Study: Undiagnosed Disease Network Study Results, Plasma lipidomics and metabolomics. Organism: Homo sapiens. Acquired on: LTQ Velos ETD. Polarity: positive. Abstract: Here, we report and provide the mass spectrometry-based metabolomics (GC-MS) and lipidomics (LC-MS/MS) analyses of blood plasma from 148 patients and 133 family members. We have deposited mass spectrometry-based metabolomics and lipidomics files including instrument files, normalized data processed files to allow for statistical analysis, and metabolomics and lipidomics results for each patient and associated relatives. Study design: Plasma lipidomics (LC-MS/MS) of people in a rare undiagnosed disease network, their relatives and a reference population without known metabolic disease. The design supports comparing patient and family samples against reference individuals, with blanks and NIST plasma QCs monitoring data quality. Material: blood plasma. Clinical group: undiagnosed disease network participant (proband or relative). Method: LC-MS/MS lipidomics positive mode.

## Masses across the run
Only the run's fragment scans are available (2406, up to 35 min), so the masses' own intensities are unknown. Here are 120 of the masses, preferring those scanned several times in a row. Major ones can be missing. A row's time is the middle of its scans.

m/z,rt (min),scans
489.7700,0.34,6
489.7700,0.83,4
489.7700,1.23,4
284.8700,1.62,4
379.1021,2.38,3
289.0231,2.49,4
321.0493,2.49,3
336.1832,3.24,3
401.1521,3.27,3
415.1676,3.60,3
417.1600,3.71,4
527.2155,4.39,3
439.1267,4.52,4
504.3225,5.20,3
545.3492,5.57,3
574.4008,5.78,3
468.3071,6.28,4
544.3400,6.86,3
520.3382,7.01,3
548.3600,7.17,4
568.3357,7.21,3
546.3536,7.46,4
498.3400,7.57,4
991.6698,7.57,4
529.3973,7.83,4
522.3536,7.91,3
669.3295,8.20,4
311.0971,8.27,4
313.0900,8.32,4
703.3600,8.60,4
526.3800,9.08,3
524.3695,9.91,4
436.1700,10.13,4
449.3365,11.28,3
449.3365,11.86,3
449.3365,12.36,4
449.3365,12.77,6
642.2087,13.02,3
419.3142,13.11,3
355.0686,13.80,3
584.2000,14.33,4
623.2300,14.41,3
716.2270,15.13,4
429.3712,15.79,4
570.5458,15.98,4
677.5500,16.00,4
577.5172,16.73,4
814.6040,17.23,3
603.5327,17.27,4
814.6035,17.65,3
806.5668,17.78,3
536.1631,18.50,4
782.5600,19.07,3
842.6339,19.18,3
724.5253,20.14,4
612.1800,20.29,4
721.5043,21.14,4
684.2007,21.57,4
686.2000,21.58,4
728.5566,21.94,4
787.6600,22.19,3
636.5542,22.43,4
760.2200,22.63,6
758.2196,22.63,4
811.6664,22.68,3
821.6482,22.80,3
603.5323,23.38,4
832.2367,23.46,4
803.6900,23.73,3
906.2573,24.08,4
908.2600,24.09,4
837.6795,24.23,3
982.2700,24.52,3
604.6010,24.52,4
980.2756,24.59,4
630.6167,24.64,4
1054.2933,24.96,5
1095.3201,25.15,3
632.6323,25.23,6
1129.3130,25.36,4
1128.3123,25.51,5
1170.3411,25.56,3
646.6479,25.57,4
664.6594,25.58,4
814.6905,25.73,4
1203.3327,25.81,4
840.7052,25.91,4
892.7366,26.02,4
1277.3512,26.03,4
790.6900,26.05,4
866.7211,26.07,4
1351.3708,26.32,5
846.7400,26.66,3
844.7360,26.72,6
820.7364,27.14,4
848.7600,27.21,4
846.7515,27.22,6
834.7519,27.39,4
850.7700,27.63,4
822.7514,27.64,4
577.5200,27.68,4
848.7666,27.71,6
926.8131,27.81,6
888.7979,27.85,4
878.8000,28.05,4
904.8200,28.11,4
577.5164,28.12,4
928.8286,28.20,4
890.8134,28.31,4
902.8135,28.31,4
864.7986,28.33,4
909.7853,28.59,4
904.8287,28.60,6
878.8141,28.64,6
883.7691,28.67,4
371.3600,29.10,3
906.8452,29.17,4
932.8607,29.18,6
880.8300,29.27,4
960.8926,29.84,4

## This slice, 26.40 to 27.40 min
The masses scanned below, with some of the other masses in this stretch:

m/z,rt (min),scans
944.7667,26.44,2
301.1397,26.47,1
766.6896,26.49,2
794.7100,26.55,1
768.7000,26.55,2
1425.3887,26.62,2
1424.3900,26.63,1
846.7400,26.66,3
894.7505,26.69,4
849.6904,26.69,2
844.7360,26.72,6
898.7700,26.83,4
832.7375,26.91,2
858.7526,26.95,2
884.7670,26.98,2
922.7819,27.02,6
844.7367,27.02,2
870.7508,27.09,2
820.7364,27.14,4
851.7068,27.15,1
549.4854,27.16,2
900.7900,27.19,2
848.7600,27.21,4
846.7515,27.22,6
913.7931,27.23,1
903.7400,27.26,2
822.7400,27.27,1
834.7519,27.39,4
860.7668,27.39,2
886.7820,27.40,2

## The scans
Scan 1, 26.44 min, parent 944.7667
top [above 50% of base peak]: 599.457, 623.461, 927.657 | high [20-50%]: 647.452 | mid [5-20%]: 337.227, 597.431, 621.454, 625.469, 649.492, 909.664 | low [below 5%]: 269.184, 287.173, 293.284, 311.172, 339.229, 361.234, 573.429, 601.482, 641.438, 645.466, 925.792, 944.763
Tentative composition C61H102NO6+.

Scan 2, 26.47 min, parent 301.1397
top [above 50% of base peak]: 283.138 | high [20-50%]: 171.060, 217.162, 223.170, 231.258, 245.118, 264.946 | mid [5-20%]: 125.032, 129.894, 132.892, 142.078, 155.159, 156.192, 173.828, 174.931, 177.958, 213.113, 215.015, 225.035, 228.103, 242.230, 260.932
Tentative composition C16H22NaO4+. This scan alone may not settle the call.

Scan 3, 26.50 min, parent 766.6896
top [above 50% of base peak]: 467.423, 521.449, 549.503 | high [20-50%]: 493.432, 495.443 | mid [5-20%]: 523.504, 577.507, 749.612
The ion is C47H92NO6+. Some main peaks are unassigned, so the spectrum may be mixed.

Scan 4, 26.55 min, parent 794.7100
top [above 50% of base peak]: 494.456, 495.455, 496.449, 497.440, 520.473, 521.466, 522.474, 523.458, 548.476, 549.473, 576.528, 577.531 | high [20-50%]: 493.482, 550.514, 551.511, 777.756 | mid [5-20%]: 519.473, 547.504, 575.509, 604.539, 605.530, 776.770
Tentative composition C49H94NO6+. What was isolated is the M+2 isotope of that ion.

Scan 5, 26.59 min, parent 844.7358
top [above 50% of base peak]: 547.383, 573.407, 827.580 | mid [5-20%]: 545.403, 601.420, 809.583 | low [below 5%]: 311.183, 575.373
Tentative composition C53H98NO6+. Some main peaks are unassigned, so the spectrum may be mixed.

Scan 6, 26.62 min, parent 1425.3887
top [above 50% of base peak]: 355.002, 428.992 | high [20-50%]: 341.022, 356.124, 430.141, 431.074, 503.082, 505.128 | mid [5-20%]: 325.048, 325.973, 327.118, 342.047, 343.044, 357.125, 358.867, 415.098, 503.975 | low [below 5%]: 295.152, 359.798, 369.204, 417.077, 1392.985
Reads as siloxane background ion. This scan alone may not settle the call. Confidence 0.93.

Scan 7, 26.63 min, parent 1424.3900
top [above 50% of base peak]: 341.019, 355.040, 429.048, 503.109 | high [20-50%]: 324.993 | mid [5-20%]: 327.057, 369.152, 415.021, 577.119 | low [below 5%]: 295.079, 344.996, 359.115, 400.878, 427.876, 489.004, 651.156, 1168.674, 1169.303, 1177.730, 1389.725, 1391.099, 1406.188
Reads as siloxane background ion. This scan alone may not settle the call. Confidence 0.93.

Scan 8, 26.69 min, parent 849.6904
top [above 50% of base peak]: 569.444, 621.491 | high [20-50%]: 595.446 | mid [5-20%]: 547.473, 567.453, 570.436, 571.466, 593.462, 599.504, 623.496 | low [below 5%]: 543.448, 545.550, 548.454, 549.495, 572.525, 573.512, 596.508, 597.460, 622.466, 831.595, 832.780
The ion is C53H94NaO6+. This scan alone may not settle the call.

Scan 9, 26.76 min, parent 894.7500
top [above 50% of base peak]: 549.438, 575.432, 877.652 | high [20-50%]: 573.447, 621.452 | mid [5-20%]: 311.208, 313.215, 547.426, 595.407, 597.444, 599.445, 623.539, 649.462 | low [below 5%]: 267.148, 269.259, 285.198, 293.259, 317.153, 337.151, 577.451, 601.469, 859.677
Tentative composition C57H100NO6+. Confidence 0.76. Class: Glycerolipids.
Peaks:
313.215 C21H29O2+
549.438 C33H59NO5+•
575.432 C35H59O6+
623.539 C42H71O3+

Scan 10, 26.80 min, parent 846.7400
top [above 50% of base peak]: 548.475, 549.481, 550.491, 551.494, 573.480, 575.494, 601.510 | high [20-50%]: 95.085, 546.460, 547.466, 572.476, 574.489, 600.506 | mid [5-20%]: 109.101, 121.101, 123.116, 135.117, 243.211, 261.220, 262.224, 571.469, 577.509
Tentative composition C53H98NO6+. What was isolated is the M+2 isotope of that ion.

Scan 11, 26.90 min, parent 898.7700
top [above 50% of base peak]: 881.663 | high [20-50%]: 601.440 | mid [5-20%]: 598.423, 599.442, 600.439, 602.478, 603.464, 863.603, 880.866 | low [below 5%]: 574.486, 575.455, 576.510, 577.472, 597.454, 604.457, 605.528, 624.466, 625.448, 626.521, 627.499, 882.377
Tentative composition C57H102NO6+. What was isolated is the M+2 isotope of that ion.

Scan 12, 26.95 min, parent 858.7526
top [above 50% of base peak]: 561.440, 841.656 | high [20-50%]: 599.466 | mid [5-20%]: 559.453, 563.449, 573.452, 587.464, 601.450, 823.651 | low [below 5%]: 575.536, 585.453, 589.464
The ion is C54H100NO6+. This scan alone may not settle the call. Some main peaks are unassigned, so the spectrum may be mixed.

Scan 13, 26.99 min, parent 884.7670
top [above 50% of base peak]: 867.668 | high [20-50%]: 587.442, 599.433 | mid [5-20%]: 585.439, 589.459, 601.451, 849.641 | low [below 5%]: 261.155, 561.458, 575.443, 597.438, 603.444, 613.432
Tentative composition C56H102NO6+. This scan alone may not settle the call. Some main peaks are unassigned, so the spectrum may be mixed.

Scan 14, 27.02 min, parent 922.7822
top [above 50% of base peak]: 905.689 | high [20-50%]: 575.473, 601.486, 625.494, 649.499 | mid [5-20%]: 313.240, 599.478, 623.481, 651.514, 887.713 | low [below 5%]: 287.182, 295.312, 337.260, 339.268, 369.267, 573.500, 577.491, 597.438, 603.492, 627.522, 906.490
Tentative composition C59H104NO6+. Some main peaks are unassigned, so the spectrum may be mixed.

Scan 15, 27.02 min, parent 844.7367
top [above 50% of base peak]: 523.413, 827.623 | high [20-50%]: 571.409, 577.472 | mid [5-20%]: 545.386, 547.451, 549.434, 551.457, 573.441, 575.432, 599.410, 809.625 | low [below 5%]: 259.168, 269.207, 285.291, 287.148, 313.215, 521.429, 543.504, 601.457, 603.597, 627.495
Tentative composition C53H98NO6+. This scan alone may not settle the call. Some main peaks are unassigned, so the spectrum may be mixed.

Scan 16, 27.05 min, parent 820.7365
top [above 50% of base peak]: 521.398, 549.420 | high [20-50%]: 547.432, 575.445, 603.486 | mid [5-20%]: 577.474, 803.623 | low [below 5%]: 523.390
The ion is C51H98NO6+. This scan alone may not settle the call. Some main peaks are unassigned, so the spectrum may be mixed.

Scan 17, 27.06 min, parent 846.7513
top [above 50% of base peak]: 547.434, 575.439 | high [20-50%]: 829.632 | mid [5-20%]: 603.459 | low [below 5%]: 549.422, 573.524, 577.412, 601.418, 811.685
Tentative composition C53H100NO6+. This scan alone may not settle the call. Some main peaks are unassigned, so the spectrum may be mixed.

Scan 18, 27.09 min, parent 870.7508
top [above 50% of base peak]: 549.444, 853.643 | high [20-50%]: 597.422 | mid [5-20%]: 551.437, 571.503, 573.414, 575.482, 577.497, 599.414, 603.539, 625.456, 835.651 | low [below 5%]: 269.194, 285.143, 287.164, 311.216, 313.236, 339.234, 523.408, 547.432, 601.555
Tentative composition C55H100NO6+. Some main peaks are unassigned, so the spectrum may be mixed.

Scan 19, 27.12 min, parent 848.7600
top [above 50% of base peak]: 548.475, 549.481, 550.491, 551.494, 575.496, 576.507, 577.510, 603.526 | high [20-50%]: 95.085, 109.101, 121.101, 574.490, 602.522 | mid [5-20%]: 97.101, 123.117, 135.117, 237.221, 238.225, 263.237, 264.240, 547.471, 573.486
The ion is C53H100NO6+. What was isolated is the M+2 isotope of that ion.

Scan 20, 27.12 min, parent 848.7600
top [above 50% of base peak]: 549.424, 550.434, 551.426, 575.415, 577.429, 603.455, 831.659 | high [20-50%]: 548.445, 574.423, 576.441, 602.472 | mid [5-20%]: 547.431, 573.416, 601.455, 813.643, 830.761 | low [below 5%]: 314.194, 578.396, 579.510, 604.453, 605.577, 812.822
Tentative composition C53H100NO6+. What was isolated is the M+2 isotope of that ion.

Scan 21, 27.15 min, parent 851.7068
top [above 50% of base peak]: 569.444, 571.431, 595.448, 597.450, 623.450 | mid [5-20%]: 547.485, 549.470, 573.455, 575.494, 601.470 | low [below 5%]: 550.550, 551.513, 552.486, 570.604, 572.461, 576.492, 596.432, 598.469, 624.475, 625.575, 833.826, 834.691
The ion is C53H96NaO6+. This scan alone may not settle the call.

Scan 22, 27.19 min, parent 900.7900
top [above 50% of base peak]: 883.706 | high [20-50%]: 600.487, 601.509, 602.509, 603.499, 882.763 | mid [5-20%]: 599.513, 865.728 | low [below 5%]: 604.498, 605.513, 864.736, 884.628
The ion is C57H104NO6+. What was isolated is the M+2 isotope of that ion.

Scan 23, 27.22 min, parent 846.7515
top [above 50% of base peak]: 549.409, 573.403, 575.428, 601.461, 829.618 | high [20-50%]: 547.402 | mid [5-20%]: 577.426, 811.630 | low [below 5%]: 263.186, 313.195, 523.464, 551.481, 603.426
The ion is C53H100NO6+. This scan alone may not settle the call. Some main peaks are unassigned, so the spectrum may be mixed.

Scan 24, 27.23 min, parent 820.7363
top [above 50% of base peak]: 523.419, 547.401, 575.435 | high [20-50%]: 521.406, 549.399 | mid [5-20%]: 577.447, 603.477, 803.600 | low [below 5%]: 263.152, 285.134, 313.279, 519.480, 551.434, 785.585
The ion is C51H98NO6+. This scan alone may not settle the call. Some main peaks are unassigned, so the spectrum may be mixed.

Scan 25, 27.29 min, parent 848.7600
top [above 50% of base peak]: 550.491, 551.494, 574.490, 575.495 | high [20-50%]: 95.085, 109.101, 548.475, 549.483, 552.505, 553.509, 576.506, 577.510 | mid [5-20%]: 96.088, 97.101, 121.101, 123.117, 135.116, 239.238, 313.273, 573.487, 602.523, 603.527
The ion is C53H100NO6+. What was isolated is the M+2 isotope of that ion.

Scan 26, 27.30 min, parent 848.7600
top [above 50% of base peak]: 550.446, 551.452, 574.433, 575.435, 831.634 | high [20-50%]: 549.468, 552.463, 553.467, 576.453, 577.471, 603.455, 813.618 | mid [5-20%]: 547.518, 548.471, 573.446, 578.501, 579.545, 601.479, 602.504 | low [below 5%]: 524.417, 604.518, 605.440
Tentative composition C53H100NO6+. What was isolated is the M+2 isotope of that ion.

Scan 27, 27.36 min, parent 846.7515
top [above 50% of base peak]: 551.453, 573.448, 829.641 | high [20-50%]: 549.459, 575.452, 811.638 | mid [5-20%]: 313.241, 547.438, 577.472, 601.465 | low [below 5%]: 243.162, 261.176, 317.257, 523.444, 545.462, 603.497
The ion is C53H100NO6+. This scan alone may not settle the call. Some main peaks are unassigned, so the spectrum may be mixed.

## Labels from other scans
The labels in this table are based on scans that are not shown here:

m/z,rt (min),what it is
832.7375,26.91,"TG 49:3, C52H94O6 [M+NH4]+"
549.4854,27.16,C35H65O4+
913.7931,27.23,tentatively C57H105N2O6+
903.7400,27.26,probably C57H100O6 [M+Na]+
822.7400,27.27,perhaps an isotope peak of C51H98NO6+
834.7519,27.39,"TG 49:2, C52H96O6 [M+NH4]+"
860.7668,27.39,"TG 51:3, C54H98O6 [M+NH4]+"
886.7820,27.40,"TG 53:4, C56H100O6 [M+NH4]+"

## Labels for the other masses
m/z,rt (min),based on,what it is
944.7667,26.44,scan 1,tentatively C61H102NO6+
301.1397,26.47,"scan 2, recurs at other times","tentatively C16H22NaO4+ (perhaps background, or a peak's tail)"
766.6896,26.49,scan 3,probably C47H92NO6+ (the spectrum may be mixed)
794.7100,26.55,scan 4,perhaps an isotope peak of C49H94NO6+
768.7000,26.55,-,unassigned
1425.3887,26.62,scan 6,probably a siloxane background ion
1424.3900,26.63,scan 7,probably a siloxane background ion
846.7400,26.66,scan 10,perhaps an isotope peak of C53H98NO6+
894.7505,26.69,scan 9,tentatively C57H100NO6+
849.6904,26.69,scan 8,probably C53H94NaO6+
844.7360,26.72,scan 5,tentatively C53H98NO6+ (the spectrum may be mixed)
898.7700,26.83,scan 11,perhaps an isotope peak of C57H102NO6+
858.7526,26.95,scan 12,probably C54H100NO6+ (the spectrum may be mixed)
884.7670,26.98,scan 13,tentatively C56H102NO6+ (the spectrum may be mixed)
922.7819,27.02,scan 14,tentatively C59H104NO6+ (the spectrum may be mixed)
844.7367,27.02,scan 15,tentatively C53H98NO6+ (the spectrum may be mixed)
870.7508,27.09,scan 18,tentatively C55H100NO6+ (the spectrum may be mixed)
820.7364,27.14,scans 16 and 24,probably C51H98NO6+ (the spectrum may be mixed)
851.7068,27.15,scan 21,probably C53H96NaO6+
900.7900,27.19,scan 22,perhaps an isotope peak of C57H104NO6+
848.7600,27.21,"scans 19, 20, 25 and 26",perhaps an isotope peak of C53H100NO6+
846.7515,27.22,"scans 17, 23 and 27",tentatively C53H100NO6+ (the spectrum may be mixed)